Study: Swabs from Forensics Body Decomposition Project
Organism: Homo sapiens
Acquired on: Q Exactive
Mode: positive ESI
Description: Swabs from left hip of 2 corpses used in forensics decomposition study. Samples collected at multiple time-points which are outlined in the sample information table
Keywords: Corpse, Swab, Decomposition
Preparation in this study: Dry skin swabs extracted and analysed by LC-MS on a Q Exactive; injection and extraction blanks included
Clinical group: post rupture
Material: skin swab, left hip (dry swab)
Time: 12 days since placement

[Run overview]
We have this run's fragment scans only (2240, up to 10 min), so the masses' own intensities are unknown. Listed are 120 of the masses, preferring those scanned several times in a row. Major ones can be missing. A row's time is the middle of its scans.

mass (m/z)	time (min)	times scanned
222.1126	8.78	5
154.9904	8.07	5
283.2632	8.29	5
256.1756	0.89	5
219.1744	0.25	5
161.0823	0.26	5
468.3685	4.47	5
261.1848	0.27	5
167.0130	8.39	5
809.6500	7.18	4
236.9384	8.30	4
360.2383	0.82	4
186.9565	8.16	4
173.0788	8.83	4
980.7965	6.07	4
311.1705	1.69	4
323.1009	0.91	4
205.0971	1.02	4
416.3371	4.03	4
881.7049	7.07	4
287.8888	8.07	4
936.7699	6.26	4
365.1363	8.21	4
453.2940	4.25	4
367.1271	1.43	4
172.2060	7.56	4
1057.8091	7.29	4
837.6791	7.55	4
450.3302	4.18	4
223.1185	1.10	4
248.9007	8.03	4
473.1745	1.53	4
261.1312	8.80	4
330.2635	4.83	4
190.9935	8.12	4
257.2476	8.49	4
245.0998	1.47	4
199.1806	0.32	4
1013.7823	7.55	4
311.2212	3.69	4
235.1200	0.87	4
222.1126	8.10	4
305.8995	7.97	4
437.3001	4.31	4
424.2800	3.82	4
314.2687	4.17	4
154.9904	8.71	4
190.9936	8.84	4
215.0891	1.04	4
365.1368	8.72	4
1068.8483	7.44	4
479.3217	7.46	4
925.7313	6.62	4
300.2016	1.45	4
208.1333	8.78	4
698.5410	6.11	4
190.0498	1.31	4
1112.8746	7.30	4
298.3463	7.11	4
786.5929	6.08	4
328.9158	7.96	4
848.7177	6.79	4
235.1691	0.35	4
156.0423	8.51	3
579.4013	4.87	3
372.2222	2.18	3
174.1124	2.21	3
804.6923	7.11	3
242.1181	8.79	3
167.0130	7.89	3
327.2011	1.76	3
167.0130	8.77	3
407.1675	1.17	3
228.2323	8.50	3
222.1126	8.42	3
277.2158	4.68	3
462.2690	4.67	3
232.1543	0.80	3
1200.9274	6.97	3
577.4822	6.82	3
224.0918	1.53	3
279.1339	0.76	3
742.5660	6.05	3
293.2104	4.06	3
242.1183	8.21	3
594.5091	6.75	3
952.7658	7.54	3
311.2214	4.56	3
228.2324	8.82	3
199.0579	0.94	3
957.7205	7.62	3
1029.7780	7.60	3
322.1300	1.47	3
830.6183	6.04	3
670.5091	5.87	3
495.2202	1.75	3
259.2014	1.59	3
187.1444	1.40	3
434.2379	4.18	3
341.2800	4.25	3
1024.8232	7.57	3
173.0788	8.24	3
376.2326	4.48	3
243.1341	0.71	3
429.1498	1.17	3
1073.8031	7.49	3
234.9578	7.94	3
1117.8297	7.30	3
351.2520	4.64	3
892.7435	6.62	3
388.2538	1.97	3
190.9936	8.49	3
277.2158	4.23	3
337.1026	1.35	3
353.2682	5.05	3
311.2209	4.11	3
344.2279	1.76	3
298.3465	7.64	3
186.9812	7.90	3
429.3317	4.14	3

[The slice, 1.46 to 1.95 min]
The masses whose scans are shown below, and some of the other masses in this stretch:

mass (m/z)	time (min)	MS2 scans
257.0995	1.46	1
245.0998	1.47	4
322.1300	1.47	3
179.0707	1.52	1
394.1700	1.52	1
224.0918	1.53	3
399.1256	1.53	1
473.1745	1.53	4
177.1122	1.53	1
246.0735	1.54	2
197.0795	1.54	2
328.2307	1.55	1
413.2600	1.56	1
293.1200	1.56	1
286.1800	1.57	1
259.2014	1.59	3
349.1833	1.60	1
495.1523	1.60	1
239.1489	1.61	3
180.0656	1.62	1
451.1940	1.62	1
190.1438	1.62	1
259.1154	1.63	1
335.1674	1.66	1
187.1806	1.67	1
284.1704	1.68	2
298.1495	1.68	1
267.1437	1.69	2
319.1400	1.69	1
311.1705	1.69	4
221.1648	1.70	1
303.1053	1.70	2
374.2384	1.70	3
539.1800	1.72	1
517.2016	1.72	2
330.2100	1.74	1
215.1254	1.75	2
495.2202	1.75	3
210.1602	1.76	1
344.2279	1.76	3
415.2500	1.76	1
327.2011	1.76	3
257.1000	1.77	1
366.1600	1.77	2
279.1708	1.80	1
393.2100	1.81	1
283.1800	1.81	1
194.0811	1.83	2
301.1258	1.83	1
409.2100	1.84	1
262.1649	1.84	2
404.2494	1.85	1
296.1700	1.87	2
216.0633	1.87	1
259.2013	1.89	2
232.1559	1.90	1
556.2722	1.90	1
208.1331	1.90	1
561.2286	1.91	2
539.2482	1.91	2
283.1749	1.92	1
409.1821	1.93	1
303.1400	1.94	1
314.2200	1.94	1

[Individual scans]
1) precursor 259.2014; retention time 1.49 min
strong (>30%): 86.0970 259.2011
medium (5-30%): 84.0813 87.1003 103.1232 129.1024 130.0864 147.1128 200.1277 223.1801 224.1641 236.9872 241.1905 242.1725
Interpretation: C13H27N2O3+; most likely C13H26N2O3 as [M+H]+. No structure assigned.
Chance of each structure for C13H26N2O3 [M+H]+:
- NCCCCCNC(=O)CCCCCCC(=O)O (in silico) 13%
- none of these 87%
Peak formulas, by exact mass:
- 84.0813 C5H10N+ loss of C8H17NO3
- 86.0970 C5H12N+ loss of C8H15NO3
- 103.1232 C5H15N2+ loss of C8H12O3
- 129.1024 C6H13N2O+ loss of C7H14O2
- 130.0864 C6H12NO2+ loss of C7H15NO
- 147.1128 C6H15N2O2+ loss of C7H12O
- 200.1277 C10H18NO3+ loss of C3H9N
- 223.1801 C13H23N2O+ loss of 2 H2O
- 224.1641 C13H22NO2+ loss of H2O + NH3
- 241.1905 C13H25N2O2+ loss of H2O
- 259.2011 C13H27N2O3+ (precursor)

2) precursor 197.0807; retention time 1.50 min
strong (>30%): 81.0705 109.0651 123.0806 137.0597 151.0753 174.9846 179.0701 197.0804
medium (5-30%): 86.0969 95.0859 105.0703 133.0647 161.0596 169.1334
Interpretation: The ion is best explained as C10H13O4+.
Peak formulas, by exact mass:
- 81.0705 C6H9+ loss of C4H4O4
- 95.0859 C7H11+ loss of C3H2O4
- 105.0703 C8H9+ loss of C2H4O4
- 109.0651 C7H9O+ loss of C3H4O3
- 123.0806 C8H11O+ loss of C2H2O3
- 133.0647 C9H9O+ loss of CH2O2 + H2O
- 137.0597 C8H9O2+ loss of C2H4O2
- 151.0753 C9H11O2+ loss of CH2O2
- 161.0596 C10H9O2+ loss of 2 H2O
- 179.0701 C10H11O3+ loss of H2O
- 197.0804 C10H13O4+ (precursor)

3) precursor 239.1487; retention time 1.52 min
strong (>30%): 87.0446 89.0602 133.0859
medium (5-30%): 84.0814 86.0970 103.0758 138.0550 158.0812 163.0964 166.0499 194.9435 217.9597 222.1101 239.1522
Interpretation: By mass alone: 103.0758 C5H11O2+, 89.0602 C4H9O2+, 86.0970 C5H12N+, 84.0814 C5H10N+. Often a marker: 89.0602 (polyethylene glycol unit); isomers are possible. No formula scored well. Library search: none.

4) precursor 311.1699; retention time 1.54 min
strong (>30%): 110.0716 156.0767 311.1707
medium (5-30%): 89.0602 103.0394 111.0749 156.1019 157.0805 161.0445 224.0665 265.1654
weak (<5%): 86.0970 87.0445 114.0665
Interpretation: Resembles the [M+H]+ spectrum of a known compound (CCCCC(=O)NC(Cc1c[nH]cn1)C(=O)O, m/z 240.1343); the precursor differs by +C3H5NO. That gives C14H22N4O4 ([M+H]+). The scaffold is a hypothesis.
Peak formulas, by exact mass:
- 86.0970 C5H12N+
- 110.0716 C5H8N3+
- 156.0767 C6H10N3O2+ loss of C8H13NO2
- 156.1019 C8H14NO2+ loss of C6H9N3O2
- 265.1654 C13H21N4O2+ loss of CH2O2
- 311.1707 C14H23N4O4+ (precursor)

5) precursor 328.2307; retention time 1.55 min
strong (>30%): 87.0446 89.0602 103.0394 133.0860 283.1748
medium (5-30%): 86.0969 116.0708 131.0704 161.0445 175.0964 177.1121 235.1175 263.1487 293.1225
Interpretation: C14H34NO7+; most likely C14H30O7 as [M+NH4]+. No structure assigned. Likely class: Organooxygen compounds.
Peak formulas, by exact mass:
- 87.0446 C4H7O2+
- 89.0602 C4H9O2+
- 103.0394 C4H7O3+
- 131.0704 C6H11O3+
- 161.0445 C6H9O5+
- 175.0964 C8H15O4+
- 177.1121 C8H17O4+
- 283.1748 C12H27O7+ loss of C2H7N

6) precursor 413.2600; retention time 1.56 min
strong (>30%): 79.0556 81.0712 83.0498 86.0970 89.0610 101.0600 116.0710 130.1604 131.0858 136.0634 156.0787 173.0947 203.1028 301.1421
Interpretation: By mass alone: 131.0858 C10H11+, 116.0710 C5H10NO2+, 86.0970 C5H12N+, 83.0498 C5H7O+. Often a marker: 86.0970 (leucine or isoleucine immonium); isomers are possible. No formula scored well. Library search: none.

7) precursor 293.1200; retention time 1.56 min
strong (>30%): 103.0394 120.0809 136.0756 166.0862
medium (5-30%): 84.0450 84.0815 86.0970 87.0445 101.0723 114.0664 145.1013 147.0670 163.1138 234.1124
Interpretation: By mass alone: 145.1013 C11H13+, 103.0394 C4H7O3+, 87.0445 C4H7O2+, 86.0970 C5H12N+, 84.0815 C5H10N+, 84.0450 C4H6NO+. Often a marker: 86.0970 (leucine or isoleucine immonium), 84.0450 (glutamate or glutamine fragment); isomers are possible. No formula scored well. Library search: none.

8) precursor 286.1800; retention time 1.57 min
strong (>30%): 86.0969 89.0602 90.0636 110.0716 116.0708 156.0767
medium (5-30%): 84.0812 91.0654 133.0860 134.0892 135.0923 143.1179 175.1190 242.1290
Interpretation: By mass alone: 116.0708 C5H10NO2+, 89.0602 C4H9O2+, 86.0969 C5H12N+, 84.0812 C5H10N+. Often a marker: 89.0602 (polyethylene glycol unit), 86.0969 (leucine or isoleucine immonium), 84.0812 (lysine or pipecolate immonium); isomers are possible. No formula scored well. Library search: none.

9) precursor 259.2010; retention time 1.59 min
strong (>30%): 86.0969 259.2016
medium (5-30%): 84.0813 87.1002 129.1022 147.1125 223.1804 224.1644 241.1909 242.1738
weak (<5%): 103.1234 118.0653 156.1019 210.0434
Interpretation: C13H27N2O3+; most likely C13H26N2O3 as [M+H]+. No structure assigned.
Chance of each structure for C13H26N2O3 [M+H]+:
- NCCCCCNC(=O)CCCCCCC(=O)O (in silico) 13%
- none of these 87%
Peak formulas, by exact mass:
- 84.0813 C5H10N+ loss of C8H17NO3
- 86.0969 C5H12N+ loss of C8H15NO3
- 103.1234 C5H15N2+ loss of C8H12O3
- 118.0653 C8H8N+
- 129.1022 C6H13N2O+ loss of C7H14O2
- 147.1125 C6H15N2O2+ loss of C7H12O
- 156.1019 C8H14NO2+ loss of C5H13NO
- 223.1804 C13H23N2O+ loss of 2 H2O
- 224.1644 C13H22NO2+ loss of H2O + NH3
- 241.1909 C13H25N2O2+ loss of H2O
- 259.2016 C13H27N2O3+ (precursor)

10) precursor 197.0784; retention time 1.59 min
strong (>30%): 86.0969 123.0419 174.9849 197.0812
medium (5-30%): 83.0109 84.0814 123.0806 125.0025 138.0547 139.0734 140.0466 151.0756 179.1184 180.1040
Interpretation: No formula scored well. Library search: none.

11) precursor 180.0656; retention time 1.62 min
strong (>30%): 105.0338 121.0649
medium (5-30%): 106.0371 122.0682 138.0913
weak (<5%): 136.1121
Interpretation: Ion formula C9H10NO3+; adduct and structure open.
Peak formulas, by exact mass:
- 105.0338 C7H5O+ loss of C2H5NO2
- 121.0649 C8H9O+ loss of CHNO2

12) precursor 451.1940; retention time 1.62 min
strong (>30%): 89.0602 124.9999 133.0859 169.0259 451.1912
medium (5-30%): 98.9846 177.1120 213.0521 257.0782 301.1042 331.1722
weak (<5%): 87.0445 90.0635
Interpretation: C16H36O12P+; most likely C16H35O12P as [M+H]+. No structure assigned.
Chance of each structure for C16H35O12P [M+H]+:
- O=P(O)(O)OCCOCCOCCOCCOCCOCCOCCOCCO (in silico) 10%
- O=P(O)(OCCOCCOCCOCCO)OCCOCCOCCOCCO (in silico) 6%
- none of these 84%
Peak formulas, by exact mass:
- 87.0445 C4H7O2+
- 89.0602 C4H9O2+
- 98.9846 H4O4P+
- 124.9999 C2H6O4P+
- 169.0259 C4H10O5P+
- 177.1120 C8H17O4+
- 213.0521 C6H14O6P+
- 257.0782 C8H18O7P+ loss of C8H18O5
- 301.1042 C10H22O8P+ loss of C6H14O4
- 451.1912 C16H36O12P+ (precursor)

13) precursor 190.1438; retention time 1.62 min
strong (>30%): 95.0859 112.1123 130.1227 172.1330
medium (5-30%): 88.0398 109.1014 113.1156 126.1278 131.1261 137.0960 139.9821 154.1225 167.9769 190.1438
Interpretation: C9H20NO3+; most likely C9H19NO3 as [M+H]+. No structure assigned.
Chance of each structure for C9H19NO3 [M+H]+:
- CCCCCC(O)C(N)CC(=O)O (in silico) 13%
- none of these 87%
Peak formulas, by exact mass:
- 88.0398 C3H6NO2+ loss of C6H14O
- 95.0859 C7H11+
- 109.1014 C8H13+
- 112.1123 C7H14N+ loss of C2H6O3
- 126.1278 C8H16N+ loss of CH2O2 + H2O
- 130.1227 C7H16NO+ loss of C2H4O2
- 137.0960 C9H13O+ loss of 2 H2O + NH3
- 154.1225 C9H16NO+ loss of 2 H2O
- 172.1330 C9H18NO2+ loss of H2O
- 190.1438 C9H20NO3+ (precursor)

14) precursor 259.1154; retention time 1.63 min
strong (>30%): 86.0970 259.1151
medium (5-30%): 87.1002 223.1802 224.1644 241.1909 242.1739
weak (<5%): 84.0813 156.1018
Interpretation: By mass alone: 86.0970 C5H12N+, 84.0813 C5H10N+. Often a marker: 86.0970 (leucine or isoleucine immonium); isomers are possible. No formula scored well. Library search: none.

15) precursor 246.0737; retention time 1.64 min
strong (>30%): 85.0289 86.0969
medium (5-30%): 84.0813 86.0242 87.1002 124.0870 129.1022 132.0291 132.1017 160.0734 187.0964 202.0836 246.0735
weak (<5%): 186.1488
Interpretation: Ion formula probably C11H13NNaO4+.

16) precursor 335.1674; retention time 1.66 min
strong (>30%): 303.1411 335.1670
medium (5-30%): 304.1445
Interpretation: Precursor loses CH4O to 303.1411. Ranked ion formulas (unconfirmed): C19H27O3S+ 0.16. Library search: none.

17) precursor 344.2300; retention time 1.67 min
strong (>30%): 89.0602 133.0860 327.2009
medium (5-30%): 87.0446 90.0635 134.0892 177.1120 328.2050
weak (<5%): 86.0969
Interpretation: [M+NH4]+ of C14H30O8, probably heptaethylene glycol, OCCOCCOCCOCCOCCOCCOCCO. Likely class: Organooxygen compounds.
Chance of each structure for C14H30O8 [M+NH4]+:
- heptaethylene glycol, OCCOCCOCCOCCOCCOCCOCCO 82%
- none of these 18%
Peak formulas, by exact mass:
- 87.0446 C4H7O2+
- 89.0602 C4H9O2+ (piece *CCOCCO)
- 177.1120 C8H17O4+ (piece *CCOCCOCCOCCO)
- 327.2009 C14H31O8+ loss of NH3

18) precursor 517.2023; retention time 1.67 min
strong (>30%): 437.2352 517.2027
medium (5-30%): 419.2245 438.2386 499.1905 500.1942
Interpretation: C18H39NaO13P+; most likely C18H39O13P as [M+Na]+. No structure assigned.
Chance of each structure for C18H39O13P [M+Na]+:
- O=P(O)(O)OCCOCCOCCOCCOCCOCCOCCOCCOCCO (in silico) 16%
- none of these 84%
Peak formulas, by exact mass:
- 419.2245 C18H36NaO9+ loss of H3PO4
- 437.2352 C18H38NaO10+ loss of HPO3
- 499.1905 C18H37NaO12P+ loss of H2O
- 517.2027 C18H39NaO13P+ (precursor)

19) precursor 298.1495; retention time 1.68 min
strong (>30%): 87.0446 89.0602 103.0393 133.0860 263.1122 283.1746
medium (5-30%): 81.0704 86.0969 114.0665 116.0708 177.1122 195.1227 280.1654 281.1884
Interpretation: Precursor loses H2O + NH3 to 263.1122. Ranked ion formulas (unconfirmed): C11H24NO8+ 0.84. If C11H24NO8+: fragment formulas: 263.1122 C11H19O7+, 195.1227 C8H19O5+, 177.1122 C8H17O4+, 103.0393 C4H7O3+, 89.0602 C4H9O2+, 87.0446 C4H7O2+, 81.0704 C6H9+. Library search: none.

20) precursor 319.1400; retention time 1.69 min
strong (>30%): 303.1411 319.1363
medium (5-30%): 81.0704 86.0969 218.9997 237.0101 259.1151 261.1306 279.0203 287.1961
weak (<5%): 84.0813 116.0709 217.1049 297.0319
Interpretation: By mass alone: 116.0709 C5H10NO2+, 86.0969 C5H12N+, 84.0813 C5H10N+, 81.0704 C6H9+. Often a marker: 86.0969 (leucine or isoleucine immonium); isomers are possible. No formula scored well. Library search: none.

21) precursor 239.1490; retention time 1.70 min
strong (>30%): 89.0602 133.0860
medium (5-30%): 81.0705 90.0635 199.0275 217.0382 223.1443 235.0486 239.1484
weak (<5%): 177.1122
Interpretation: [M+H]+ of C10H22O6, probably pentaethylene glycol, OCCOCCOCCOCCOCCO.
Chance of each structure for C10H22O6 [M+H]+:
- pentaethylene glycol, OCCOCCOCCOCCOCCO 86%
- none of these 14%
Peak formulas, by exact mass:
- 81.0705 C6H9+
- 89.0602 C4H9O2+ (piece *CCOCCO)
- 177.1122 C8H17O4+ (piece *CCOCCOCCOCCO)
- 239.1484 C10H23O6+ (precursor)

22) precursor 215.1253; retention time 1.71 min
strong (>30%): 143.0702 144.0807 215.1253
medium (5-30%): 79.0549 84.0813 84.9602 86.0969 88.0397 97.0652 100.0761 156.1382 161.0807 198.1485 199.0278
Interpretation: By mass alone: 86.0969 C5H12N+, 84.0813 C5H10N+. Often a marker: 86.0969 (leucine or isoleucine immonium); isomers are possible. No formula scored well. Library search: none.

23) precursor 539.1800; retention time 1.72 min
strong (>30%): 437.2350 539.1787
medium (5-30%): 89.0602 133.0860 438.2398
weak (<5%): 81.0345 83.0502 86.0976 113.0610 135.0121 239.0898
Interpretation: Appears at about the same time as scan 18, and the two masses fit one molecule, C18H39O13P, as [M+Na]+ there and [M+2Na-H]+ here. Without that clue: By mass alone: 89.0602 C4H9O2+, 83.0502 C5H7O+. Often a marker: 89.0602 (polyethylene glycol unit); isomers are possible. No formula scored well. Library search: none.

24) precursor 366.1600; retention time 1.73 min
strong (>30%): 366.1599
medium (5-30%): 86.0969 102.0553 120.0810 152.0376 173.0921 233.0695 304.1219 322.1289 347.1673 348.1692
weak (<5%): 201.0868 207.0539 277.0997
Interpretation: By mass alone: 173.0921 C7H13N2O3+, 120.0810 C8H10N+, 102.0553 C4H8NO2+, 86.0969 C5H12N+. Often a marker: 120.0810 (phenylalanine immonium), 86.0969 (leucine or isoleucine immonium); isomers are possible. No formula scored well. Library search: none.

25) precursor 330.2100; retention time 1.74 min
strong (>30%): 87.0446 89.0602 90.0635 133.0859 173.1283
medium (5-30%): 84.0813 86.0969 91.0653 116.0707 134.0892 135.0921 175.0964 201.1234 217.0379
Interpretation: By mass alone: 116.0707 C5H10NO2+, 89.0602 C4H9O2+, 87.0446 C4H7O2+, 86.0969 C5H12N+, 84.0813 C5H10N+. Often a marker: 89.0602 (polyethylene glycol unit), 86.0969 (leucine or isoleucine immonium); isomers are possible. No formula scored well. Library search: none.

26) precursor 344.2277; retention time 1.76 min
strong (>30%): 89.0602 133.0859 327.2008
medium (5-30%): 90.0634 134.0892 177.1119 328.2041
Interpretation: [M+NH4]+ of C14H30O8, probably heptaethylene glycol, OCCOCCOCCOCCOCCOCCOCCO.
Chance of each structure for C14H30O8 [M+NH4]+:
- heptaethylene glycol, OCCOCCOCCOCCOCCOCCOCCO 82%
- none of these 18%
Peak formulas, by exact mass:
- 89.0602 C4H9O2+ (piece *CCOCCO)
- 177.1119 C8H17O4+ (piece *CCOCCOCCOCCO)
- 327.2008 C14H31O8+ loss of NH3

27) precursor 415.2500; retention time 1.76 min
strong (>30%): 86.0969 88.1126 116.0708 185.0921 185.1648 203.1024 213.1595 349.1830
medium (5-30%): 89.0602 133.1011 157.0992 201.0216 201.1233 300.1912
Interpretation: By mass alone: 116.0708 C5H10NO2+, 89.0602 C4H9O2+, 88.1126 C5H14N+, 86.0969 C5H12N+. Often a marker: 86.0969 (leucine or isoleucine immonium); isomers are possible. No formula scored well. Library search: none.

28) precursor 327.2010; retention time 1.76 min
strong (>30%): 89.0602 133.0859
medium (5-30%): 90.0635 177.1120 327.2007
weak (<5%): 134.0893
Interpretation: Appears at about the same time as scan 17, and the two masses fit one molecule, C14H30O8, as [M+NH4]+ there and [M+H]+ here. [M+H]+ of C14H30O8, probably heptaethylene glycol, OCCOCCOCCOCCOCCOCCOCCO.
Chance of each structure for C14H30O8 [M+H]+:
- heptaethylene glycol, OCCOCCOCCOCCOCCOCCOCCO 85%
- none of these 15%
Peak formulas, by exact mass:
- 89.0602 C4H9O2+ (piece *CCOCCO)
- 177.1120 C8H17O4+ (piece *CCOCCOCCOCCO)
- 327.2007 C14H31O8+ (precursor)

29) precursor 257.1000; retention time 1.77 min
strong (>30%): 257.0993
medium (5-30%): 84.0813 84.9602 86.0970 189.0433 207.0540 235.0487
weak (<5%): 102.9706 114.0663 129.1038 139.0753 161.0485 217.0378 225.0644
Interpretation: By mass alone: 86.0970 C5H12N+, 84.0813 C5H10N+. Often a marker: 86.0970 (leucine or isoleucine immonium), 84.0813 (lysine or pipecolate immonium); isomers are possible. No formula scored well. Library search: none.

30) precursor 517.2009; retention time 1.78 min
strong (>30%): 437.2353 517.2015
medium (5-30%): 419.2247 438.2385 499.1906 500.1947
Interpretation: C18H39NaO13P+; most likely C18H39O13P as [M+Na]+. No structure assigned.
Chance of each structure for C18H39O13P [M+Na]+:
- O=P(O)(O)OCCOCCOCCOCCOCCOCCOCCOCCOCCO (in silico) 16%
- none of these 84%
Peak formulas, by exact mass:
- 419.2247 C18H36NaO9+ loss of H3PO4
- 437.2353 C18H38NaO10+ loss of HPO3
- 499.1906 C18H37NaO12P+ loss of H2O
- 517.2015 C18H39NaO13P+ (precursor)

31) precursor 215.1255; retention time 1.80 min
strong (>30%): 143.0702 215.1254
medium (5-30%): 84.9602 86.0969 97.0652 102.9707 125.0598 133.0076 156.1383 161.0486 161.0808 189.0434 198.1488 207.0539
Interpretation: By mass alone: 86.0969 C5H12N+. Often a marker: 86.0969 (leucine or isoleucine immonium); isomers are possible. No formula scored well. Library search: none.

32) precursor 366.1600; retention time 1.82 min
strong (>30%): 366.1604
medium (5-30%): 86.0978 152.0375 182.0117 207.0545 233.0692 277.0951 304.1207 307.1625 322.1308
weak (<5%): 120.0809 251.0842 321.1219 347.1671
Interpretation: By mass alone: 120.0809 C8H10N+. Often a marker: 120.0809 (phenylalanine immonium); isomers are possible. No formula scored well. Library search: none.

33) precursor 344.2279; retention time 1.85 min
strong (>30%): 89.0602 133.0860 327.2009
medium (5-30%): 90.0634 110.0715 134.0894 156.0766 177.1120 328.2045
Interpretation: [M+NH4]+ of C14H30O8, probably heptaethylene glycol, OCCOCCOCCOCCOCCOCCOCCO.
Chance of each structure for C14H30O8 [M+NH4]+:
- heptaethylene glycol, OCCOCCOCCOCCOCCOCCOCCO 82%
- none of these 18%
Peak formulas, by exact mass:
- 89.0602 C4H9O2+ (piece *CCOCCO)
- 177.1120 C8H17O4+ (piece *CCOCCOCCOCCO)
- 327.2009 C14H31O8+ loss of NH3

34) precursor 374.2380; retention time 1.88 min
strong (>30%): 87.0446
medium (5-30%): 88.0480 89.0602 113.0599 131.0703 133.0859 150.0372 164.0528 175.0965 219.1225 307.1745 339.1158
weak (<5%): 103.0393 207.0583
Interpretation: Ion formula probably C15H36NO9+.
Chance of each structure for C15H32O9 [M+NH4]+:
- COC(O)COCCOCCOCCOCCOCCOCCO 41%
- none of these 59%
Peak formulas, by exact mass:
- 87.0446 C4H7O2+
- 89.0602 C4H9O2+
- 103.0393 C4H7O3+
- 113.0599 C6H9O2+
- 131.0703 C6H11O3+
- 175.0965 C8H15O4+
- 307.1745 C14H27O7+

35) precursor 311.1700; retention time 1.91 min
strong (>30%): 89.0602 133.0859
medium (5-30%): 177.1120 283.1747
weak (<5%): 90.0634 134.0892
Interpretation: [M+H]+ of C13H26O8; best candidate, uncertain: O=COCCOCCOCCOCCOCCOCCO.
Chance of each structure for C13H26O8 [M+H]+:
- O=COCCOCCOCCOCCOCCOCCO 70%
- none of these 30%
Peak formulas, by exact mass:
- 89.0602 C4H9O2+
- 177.1120 C8H17O4+ loss of C5H10O4
- 283.1747 C12H27O7+ loss of CO

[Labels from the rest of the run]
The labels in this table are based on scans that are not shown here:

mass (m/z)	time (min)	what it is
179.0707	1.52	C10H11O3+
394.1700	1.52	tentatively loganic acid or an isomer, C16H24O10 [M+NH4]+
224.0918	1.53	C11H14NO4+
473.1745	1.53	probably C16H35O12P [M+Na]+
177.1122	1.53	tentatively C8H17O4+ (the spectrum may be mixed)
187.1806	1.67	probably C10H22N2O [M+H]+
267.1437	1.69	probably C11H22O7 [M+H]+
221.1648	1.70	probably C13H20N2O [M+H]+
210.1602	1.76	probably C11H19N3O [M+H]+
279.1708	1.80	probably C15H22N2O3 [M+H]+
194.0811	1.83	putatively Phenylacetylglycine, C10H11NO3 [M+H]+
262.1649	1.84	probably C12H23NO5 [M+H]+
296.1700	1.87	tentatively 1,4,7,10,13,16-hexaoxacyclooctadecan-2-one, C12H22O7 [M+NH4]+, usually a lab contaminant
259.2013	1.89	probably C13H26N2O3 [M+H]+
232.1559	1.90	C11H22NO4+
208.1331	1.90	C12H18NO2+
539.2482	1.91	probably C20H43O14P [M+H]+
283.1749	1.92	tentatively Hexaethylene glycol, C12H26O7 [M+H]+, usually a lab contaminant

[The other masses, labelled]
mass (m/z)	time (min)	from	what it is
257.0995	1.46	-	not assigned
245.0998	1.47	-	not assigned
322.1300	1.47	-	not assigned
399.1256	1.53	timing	probably [M+Na]+ of the molecule that gives 394.1700 (tentatively loganic acid or an isomer)
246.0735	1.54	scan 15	tentatively C11H13NNaO4+
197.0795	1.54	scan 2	C10H13O4+
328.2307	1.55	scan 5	probably C14H30O7 [M+NH4]+
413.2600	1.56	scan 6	not assigned
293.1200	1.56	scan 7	not assigned
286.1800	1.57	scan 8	not assigned
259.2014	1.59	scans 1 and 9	probably C13H26N2O3 [M+H]+
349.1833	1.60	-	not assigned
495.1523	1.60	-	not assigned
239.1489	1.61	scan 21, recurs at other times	likely pentaethylene glycol, C10H22O6 [M+H]+, usually a lab contaminant (perhaps background, or a peak's tail)
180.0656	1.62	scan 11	C9H10NO3+
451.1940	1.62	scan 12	probably C16H35O12P [M+H]+
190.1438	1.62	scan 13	probably C9H19NO3 [M+H]+
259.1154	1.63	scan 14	not assigned
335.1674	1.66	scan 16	not assigned
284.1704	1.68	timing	probably [M+NH4]+ of the molecule that gives 267.1437 (C11H22O7)
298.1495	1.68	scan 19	not assigned
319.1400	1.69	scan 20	not assigned
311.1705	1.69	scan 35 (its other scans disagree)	tentatively O=COCCOCCOCCOCCOCCOCCO, C13H26O8 [M+H]+, usually a lab contaminant
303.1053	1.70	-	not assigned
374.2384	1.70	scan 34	tentatively C15H36NO9+, in a PEG-type series, so probably a contaminant
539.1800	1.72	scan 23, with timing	probably [M+2Na-H]+ of the molecule that gives 517.2016 (C18H39O13P)
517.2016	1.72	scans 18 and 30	probably C18H39O13P [M+Na]+
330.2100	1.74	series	probably a PEG-type polymer or detergent, in a series 44.026 Da apart in neutral mass
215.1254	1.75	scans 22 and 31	not assigned
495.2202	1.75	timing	probably [M+H]+ of the molecule that gives 517.2016 (C18H39O13P)
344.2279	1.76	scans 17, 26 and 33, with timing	probably [M+NH4]+ of the molecule that gives 327.2011 (likely heptaethylene glycol), usually a lab contaminant
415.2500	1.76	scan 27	not assigned
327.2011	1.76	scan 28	likely heptaethylene glycol, C14H30O8 [M+H]+, usually a lab contaminant
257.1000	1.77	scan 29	not assigned
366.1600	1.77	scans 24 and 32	not assigned
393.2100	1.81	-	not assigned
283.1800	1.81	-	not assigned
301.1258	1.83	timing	probably [M+Na]+ of the molecule that gives 296.1700 (tentatively 1,4,7,10,13,16-hexaoxacyclooctadecan-2-one), usually a lab contaminant
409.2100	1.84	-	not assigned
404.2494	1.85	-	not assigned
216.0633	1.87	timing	probably [M+Na]+ of the molecule that gives 194.0811 (putatively Phenylacetylglycine)
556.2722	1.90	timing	probably [M+NH4]+ of the molecule that gives 539.2482 (C20H43O14P)
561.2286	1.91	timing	probably [M+Na]+ of the molecule that gives 539.2482 (C20H43O14P)
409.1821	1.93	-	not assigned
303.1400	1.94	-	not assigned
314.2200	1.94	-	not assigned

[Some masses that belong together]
- At 1.52 min, 2 masses probably come from one molecule, tentatively loganic acid or an isomer (C16H24O10): 394.1700 [M+NH4]+ and 399.1256 [M+Na]+.
- At 1.69 min, 2 masses probably come from one molecule, C11H22O7: 267.1437 [M+H]+ and 284.1704 [M+NH4]+.
- At 1.72 min, 3 masses probably come from one molecule, C18H39O13P: 517.2016 [M+Na]+, 495.2202 [M+H]+ and 539.1800 [M+2Na-H]+.
- At 1.76 min, 2 masses probably come from one molecule, likely heptaethylene glycol (C14H30O8), usually a lab contaminant: 327.2011 [M+H]+ and 344.2279 [M+NH4]+.
- At 1.83 min, 2 masses probably come from one molecule, putatively Phenylacetylglycine (C10H11NO3): 194.0811 [M+H]+ and 216.0633 [M+Na]+.
- At 1.87 min, 2 masses probably come from one molecule, tentatively 1,4,7,10,13,16-hexaoxacyclooctadecan-2-one (C12H22O7), usually a lab contaminant: 296.1700 [M+NH4]+ and 301.1258 [M+Na]+.
- At 1.91 min, 3 masses probably come from one molecule, C20H43O14P: 539.2482 [M+H]+, 561.2286 [M+Na]+ and 556.2722 [M+NH4]+.